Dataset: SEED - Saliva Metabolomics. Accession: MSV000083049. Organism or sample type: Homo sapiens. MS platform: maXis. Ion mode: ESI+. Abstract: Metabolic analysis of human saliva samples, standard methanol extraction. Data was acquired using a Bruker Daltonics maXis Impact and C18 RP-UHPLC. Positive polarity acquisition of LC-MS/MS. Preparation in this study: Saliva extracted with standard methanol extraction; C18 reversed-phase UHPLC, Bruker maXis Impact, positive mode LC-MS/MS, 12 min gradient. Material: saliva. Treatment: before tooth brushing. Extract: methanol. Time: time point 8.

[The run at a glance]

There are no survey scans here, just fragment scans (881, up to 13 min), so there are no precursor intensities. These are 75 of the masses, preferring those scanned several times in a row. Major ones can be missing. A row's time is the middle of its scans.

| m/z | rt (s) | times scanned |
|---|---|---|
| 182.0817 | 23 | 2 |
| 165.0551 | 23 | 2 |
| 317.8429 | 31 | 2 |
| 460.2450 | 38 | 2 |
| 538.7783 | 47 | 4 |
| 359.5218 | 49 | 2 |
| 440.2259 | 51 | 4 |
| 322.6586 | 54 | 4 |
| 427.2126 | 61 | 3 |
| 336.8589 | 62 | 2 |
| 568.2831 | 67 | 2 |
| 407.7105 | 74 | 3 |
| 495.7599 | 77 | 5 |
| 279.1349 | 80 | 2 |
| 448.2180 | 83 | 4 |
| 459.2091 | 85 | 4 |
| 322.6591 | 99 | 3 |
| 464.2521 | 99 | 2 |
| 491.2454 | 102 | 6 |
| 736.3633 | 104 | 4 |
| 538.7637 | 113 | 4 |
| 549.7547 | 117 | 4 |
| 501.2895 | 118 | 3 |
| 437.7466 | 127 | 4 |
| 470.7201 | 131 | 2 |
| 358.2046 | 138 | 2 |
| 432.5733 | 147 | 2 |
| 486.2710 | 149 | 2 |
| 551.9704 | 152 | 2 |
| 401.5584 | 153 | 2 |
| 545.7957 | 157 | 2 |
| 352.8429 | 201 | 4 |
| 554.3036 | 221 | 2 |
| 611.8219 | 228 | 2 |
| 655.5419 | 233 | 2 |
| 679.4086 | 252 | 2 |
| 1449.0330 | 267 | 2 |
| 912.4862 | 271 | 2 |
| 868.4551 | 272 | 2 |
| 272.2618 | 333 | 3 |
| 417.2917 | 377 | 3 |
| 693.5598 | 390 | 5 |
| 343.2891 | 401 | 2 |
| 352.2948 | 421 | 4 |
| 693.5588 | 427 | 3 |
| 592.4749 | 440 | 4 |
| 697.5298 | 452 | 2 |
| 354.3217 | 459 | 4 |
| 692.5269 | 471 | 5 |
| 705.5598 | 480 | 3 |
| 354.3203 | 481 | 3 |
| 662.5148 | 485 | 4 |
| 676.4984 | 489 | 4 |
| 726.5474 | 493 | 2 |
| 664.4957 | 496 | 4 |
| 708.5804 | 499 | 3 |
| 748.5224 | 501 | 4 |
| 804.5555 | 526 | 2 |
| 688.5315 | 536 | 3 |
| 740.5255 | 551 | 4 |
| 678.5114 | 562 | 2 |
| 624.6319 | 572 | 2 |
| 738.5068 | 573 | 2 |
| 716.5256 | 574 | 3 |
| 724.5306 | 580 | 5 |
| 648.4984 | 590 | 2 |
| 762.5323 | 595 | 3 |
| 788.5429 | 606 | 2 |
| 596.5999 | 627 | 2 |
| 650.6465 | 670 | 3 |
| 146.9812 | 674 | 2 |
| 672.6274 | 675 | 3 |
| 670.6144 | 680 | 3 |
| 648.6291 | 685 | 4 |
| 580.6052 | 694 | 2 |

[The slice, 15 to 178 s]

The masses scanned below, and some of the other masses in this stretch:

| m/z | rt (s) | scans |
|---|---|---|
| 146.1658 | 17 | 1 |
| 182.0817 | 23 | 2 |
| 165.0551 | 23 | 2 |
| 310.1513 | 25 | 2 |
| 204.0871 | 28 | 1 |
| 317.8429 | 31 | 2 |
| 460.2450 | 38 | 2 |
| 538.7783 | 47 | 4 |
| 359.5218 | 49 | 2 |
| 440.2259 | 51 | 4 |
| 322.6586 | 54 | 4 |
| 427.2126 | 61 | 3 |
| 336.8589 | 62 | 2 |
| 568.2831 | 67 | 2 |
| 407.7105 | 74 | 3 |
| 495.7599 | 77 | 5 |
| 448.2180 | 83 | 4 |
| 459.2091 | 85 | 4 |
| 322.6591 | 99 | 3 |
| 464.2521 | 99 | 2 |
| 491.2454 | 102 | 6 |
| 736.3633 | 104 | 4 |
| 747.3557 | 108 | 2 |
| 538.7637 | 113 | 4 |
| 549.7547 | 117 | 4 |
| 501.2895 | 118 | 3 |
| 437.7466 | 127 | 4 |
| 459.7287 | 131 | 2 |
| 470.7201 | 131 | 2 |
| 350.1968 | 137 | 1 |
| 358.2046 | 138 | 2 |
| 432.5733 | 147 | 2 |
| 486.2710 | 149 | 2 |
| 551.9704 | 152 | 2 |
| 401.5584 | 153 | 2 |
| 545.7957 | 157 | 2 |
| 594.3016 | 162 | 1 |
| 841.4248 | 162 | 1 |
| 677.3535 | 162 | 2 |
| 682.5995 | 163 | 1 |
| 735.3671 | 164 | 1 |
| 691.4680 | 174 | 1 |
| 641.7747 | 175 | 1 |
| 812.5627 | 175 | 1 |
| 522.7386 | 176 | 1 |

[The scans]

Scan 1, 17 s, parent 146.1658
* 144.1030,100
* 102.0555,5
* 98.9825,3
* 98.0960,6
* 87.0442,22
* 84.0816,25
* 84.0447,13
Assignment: Composition C7H20N3+; not identified further. Much of the strong signal is not assigned to this ion.

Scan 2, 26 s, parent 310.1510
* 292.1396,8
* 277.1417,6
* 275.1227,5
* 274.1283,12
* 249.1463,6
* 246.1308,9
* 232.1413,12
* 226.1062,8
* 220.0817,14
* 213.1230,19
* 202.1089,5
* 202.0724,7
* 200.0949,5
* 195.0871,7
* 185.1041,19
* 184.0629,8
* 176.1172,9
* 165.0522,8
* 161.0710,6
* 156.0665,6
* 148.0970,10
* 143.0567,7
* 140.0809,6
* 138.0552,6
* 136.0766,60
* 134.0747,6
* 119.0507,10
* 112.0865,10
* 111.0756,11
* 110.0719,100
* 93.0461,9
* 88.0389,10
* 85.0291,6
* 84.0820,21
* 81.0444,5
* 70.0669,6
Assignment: Likely formula C13H19N5O4 ([M+H]+, ion C13H20N5O4+). A better scan would help confirm this.
Chance of each structure for C13H19N5O4 [M+H]+:
- O=C(O)CNC(=O)C(Cc1cnc[nH]1)NC(=O)C1CCCN1, p=0.09
- NC(Cc1cnc[nH]1)C(=O)NCC(=O)N1CCCC1C(=O)O, p=0.03
- other, p=0.88
Peaks:
- 81.0444 C4H5N2+
- 84.0820 C5H10N+
- 85.0291 C4H5O2+
- 88.0389 C3H6NO2+
- 93.0461 C5H5N2+
- 110.0719 C5H8N3+
- 112.0865 C5H10N3+ (C8H10N2O4 lost)
- 119.0507 C8H7O+ (C5H13N5O3 lost)
- 136.0766 C8H10NO+ (C5H10N4O3 lost)
- 138.0552 C7H8NO2+ (C6H12N4O2 lost)
- 143.0567 C4H7N4O2+ (C9H13NO2 lost)
- 148.0970 C6H14NO3+ (C7H6N4O lost)
- 156.0665 C7H10NO3+ (C6H10N4O lost)
- 161.0710 C9H9N2O+ (C4H11N3O3 lost)
- 185.1041 C7H13N4O2+ (C6H7NO2 lost)
- 200.0949 C10H10N5+
- 292.1396 C13H18N5O3+ (H2O lost)

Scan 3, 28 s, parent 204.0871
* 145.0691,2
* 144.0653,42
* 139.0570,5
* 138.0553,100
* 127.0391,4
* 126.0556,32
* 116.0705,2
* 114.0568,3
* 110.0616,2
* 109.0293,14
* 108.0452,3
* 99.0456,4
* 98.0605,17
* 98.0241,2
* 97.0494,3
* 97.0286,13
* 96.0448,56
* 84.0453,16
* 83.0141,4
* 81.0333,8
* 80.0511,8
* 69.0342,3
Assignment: [M+H-H2O]+ of C8H15NO6; probably N-acetylglucosamine, CC(=O)NC1C(O)OC(CO)C(O)C1O or a near isomer.
Chance of each structure:
- N-acetylglucosamine, CC(=O)NC1C(O)OC(CO)C(O)C1O as [M+H-H2O]+, p=0.28
- N-Acetyl-D-Mannosamine, CC(=O)NC(C=O)C(O)C(O)C(O)CO as [M+H-H2O]+, p=0.12
- CC(=O)NC1C2OCC(O2)C(O)C1O as [M+H]+, p=0.10
- CC(=O)NC1C(O)C(O)OC(CO)C1O as [M+H-H2O]+, p=0.04
- other, p=0.46
Peaks:
- 81.0333 C5H5O+ (C3H9NO4 lost)
- 84.0453 C4H6NO+ (C4H8O4 lost)
- 96.0448 C5H6NO+ (C3H8O4 lost)
- 97.0286 C5H5O2+ (C3H9NO3 lost)
- 98.0605 C5H8NO+ (C3H6O4 lost)
- 99.0456 C5H7O2+ (C3H7NO3 lost)
- 109.0293 C6H5O2+
- 126.0556 C6H8NO2+ (C2H6O3 lost)
- 127.0391 C6H7O3+ (C2H7NO2 lost)
- 138.0553 C7H8NO2+
- 144.0653 C6H10NO3+ (C2H4O2 lost)

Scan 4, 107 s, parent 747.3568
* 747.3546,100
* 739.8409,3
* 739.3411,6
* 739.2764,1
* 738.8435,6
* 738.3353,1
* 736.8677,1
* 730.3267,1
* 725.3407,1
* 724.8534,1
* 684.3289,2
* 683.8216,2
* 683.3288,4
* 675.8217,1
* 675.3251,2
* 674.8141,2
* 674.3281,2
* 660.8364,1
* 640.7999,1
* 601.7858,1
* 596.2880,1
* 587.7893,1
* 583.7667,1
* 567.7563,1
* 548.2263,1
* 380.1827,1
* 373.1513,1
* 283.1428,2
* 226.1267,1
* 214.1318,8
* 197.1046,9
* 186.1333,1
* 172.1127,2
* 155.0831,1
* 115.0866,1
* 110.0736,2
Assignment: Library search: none. No formula scored well. Fragments with one fitting formula: 172.1127 C12H14N+, 115.0866 C5H11N2O+.

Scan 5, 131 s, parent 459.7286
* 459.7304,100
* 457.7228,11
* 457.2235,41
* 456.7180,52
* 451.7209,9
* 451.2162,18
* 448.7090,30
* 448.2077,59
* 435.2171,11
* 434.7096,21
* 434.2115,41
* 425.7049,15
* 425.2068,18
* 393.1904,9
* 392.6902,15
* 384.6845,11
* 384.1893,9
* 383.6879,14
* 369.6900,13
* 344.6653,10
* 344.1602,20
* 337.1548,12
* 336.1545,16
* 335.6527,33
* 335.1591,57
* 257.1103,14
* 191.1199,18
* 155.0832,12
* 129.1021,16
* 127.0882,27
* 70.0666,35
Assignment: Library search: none. No formula scored well. Fragments with one fitting formula: 127.0882 C6H11N2O+, 70.0666 C4H8N+.

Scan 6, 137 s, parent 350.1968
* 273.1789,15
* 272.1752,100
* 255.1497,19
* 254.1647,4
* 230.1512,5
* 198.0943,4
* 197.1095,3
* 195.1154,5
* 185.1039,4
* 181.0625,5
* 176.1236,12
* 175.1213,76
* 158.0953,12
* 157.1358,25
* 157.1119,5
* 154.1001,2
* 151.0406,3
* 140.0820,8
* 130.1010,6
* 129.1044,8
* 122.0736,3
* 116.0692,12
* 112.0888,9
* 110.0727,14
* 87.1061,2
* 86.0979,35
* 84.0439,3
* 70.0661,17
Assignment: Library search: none. No formula scored well. Fragments with one fitting formula: 86.0979 C5H12N+, 70.0661 C4H8N+.

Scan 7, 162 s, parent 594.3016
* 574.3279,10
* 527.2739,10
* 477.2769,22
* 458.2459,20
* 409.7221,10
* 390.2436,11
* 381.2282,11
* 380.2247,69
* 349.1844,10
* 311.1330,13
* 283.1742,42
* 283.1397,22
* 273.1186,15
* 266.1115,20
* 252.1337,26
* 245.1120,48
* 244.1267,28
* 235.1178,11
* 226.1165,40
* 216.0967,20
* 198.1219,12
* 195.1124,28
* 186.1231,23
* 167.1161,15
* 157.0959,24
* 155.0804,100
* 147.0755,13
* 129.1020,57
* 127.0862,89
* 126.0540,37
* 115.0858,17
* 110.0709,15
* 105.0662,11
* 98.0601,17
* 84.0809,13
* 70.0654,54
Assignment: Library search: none. No formula scored well. Fragments with one fitting formula: 84.0809 C5H10N+, 70.0654 C4H8N+.

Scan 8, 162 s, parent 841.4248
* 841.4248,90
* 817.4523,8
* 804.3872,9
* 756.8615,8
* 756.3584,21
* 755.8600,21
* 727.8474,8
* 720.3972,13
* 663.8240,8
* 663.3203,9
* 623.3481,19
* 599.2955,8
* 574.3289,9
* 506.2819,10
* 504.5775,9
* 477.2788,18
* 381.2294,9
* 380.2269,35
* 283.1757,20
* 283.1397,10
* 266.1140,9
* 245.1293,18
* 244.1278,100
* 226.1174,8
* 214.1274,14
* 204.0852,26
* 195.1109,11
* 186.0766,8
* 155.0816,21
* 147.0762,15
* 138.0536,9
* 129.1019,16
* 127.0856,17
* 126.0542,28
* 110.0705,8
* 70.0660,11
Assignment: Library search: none. No formula scored well. Fragments with one fitting formula: 147.0762 C5H11N2O3+, 70.0660 C4H8N+.

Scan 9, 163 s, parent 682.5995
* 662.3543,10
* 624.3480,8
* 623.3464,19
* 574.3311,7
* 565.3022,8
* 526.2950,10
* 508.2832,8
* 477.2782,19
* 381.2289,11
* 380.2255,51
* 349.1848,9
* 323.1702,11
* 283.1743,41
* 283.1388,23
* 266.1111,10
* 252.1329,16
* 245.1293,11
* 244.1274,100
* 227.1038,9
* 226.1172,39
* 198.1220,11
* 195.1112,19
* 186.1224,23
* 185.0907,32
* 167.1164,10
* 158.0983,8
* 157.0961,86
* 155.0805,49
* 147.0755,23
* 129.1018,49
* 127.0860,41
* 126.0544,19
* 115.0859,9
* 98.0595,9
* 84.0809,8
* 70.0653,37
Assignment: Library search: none. No formula scored well. Fragments with one fitting formula: 115.0859 C5H11N2O+, 84.0809 C5H10N+, 70.0653 C4H8N+.

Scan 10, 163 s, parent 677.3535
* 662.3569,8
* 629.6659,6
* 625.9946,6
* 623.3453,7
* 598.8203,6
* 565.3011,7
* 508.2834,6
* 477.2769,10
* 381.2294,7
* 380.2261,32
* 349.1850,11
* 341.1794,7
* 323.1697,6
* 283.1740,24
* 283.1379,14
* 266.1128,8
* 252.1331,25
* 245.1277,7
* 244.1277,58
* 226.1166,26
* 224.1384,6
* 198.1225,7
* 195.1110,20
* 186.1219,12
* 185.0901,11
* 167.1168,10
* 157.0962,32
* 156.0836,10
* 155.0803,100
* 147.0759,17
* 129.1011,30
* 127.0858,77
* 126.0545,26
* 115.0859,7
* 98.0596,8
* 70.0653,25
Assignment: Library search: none. No formula scored well. Fragments with one fitting formula: 147.0759 C5H11N2O3+, 115.0859 C5H11N2O+, 70.0653 C4H8N+.

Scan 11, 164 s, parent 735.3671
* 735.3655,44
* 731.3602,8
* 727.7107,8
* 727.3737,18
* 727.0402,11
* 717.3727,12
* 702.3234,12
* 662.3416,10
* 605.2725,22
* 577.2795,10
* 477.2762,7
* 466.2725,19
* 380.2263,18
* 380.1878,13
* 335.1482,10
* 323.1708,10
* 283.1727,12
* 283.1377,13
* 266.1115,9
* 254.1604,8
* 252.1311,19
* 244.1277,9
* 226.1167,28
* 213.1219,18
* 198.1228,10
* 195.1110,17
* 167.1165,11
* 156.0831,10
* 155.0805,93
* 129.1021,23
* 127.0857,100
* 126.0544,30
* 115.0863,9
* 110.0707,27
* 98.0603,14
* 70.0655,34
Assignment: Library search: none. No formula scored well. Fragments with one fitting formula: 115.0863 C5H11N2O+, 70.0655 C4H8N+.

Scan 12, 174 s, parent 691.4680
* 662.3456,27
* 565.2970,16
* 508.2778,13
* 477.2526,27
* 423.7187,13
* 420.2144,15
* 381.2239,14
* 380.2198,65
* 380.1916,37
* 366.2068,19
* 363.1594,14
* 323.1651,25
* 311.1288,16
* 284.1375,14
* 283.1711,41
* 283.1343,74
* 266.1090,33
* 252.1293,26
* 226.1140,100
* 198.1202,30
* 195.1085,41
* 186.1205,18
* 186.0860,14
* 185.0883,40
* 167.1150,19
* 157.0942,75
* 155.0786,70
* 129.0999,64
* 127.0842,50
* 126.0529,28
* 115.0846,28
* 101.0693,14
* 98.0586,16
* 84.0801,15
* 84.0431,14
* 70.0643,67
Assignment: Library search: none. No formula scored well. Fragments with one fitting formula: 84.0801 C5H10N+, 70.0643 C4H8N+.

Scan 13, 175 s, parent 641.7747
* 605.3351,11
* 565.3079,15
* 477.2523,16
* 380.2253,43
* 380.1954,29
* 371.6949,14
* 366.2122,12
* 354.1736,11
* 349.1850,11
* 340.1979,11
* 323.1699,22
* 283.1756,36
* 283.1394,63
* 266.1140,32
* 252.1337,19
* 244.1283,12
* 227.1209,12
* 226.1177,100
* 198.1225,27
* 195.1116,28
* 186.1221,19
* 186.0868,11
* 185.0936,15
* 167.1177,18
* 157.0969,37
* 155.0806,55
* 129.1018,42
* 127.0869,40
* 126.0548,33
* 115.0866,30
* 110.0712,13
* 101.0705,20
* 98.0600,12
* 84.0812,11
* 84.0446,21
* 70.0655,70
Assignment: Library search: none. No formula scored well. Fragments with one fitting formula: 115.0866 C5H11N2O+, 110.0712 C5H8N3+, 101.0705 C4H9N2O+, 84.0812 C5H10N+, 84.0446 C4H6NO+, 70.0655 C4H8N+.

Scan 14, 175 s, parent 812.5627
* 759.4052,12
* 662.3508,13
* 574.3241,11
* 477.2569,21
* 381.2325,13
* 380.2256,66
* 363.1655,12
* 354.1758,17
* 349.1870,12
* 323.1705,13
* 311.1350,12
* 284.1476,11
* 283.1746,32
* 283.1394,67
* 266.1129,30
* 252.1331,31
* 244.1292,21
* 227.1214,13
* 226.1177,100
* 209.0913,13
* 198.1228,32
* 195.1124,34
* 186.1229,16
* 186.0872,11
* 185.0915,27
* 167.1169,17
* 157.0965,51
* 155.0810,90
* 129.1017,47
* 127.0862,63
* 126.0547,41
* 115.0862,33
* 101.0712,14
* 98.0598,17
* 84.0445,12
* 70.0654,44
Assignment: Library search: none. No formula scored well. Fragments with one fitting formula: 115.0862 C5H11N2O+, 101.0712 C4H9N2O+, 84.0445 C4H6NO+, 70.0654 C4H8N+.

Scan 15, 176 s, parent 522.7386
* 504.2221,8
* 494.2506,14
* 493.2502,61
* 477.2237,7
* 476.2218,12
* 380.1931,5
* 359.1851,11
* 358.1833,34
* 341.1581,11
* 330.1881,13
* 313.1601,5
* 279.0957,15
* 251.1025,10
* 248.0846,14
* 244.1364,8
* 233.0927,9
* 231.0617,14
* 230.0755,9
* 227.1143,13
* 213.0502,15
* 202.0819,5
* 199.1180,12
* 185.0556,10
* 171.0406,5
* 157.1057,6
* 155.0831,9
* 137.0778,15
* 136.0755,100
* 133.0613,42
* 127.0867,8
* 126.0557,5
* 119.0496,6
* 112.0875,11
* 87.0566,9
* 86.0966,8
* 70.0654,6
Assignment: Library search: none. No formula scored well. Fragments with one fitting formula: 87.0566 C3H7N2O+, 86.0966 C5H12N+, 70.0654 C4H8N+.

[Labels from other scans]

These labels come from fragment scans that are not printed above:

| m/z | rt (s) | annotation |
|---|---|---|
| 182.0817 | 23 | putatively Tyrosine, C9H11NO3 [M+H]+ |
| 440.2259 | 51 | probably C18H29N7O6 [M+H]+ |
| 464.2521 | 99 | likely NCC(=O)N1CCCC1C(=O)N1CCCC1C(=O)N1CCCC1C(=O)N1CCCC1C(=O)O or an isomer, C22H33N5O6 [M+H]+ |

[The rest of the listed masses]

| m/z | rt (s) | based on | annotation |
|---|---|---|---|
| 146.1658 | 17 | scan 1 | probably C7H20N3+ (the spectrum may be mixed) |
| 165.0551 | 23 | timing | probably [M+H-NH3]+ of the molecule that gives 182.0817 (putatively Tyrosine) |
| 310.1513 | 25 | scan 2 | probably C13H19N5O4 [M+H]+ |
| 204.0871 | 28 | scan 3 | likely N-acetylglucosamine or an isomer, C8H15NO6 [M+H-H2O]+ |
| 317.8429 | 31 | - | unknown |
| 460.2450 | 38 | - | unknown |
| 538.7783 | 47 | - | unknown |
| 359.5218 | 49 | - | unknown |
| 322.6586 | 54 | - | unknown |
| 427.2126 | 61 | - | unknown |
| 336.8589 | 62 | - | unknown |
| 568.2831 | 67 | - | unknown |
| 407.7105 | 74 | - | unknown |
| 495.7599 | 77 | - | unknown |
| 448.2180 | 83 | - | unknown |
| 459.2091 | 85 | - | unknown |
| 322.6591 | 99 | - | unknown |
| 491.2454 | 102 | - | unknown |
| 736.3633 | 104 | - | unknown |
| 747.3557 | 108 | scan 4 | unknown |
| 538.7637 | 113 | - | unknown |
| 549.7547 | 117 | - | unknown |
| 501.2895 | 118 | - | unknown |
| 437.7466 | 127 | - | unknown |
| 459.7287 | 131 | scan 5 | unknown |
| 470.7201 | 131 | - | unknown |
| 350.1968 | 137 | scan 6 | unknown |
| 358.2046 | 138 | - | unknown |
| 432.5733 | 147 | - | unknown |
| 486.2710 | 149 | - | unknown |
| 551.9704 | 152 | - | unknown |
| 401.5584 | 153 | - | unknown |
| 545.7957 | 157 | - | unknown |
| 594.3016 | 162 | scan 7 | unknown |
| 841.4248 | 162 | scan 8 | unknown |
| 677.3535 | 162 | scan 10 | unknown |
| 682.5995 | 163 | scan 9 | unknown |
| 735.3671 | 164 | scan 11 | unknown |
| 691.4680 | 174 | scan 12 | unknown |
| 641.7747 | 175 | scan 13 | unknown |
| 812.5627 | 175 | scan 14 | unknown |
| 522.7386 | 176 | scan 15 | unknown |

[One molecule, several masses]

- At 23 s, 2 masses probably come from one molecule, putatively Tyrosine (C9H11NO3): 182.0817 [M+H]+ and 165.0551 [M+H-NH3]+.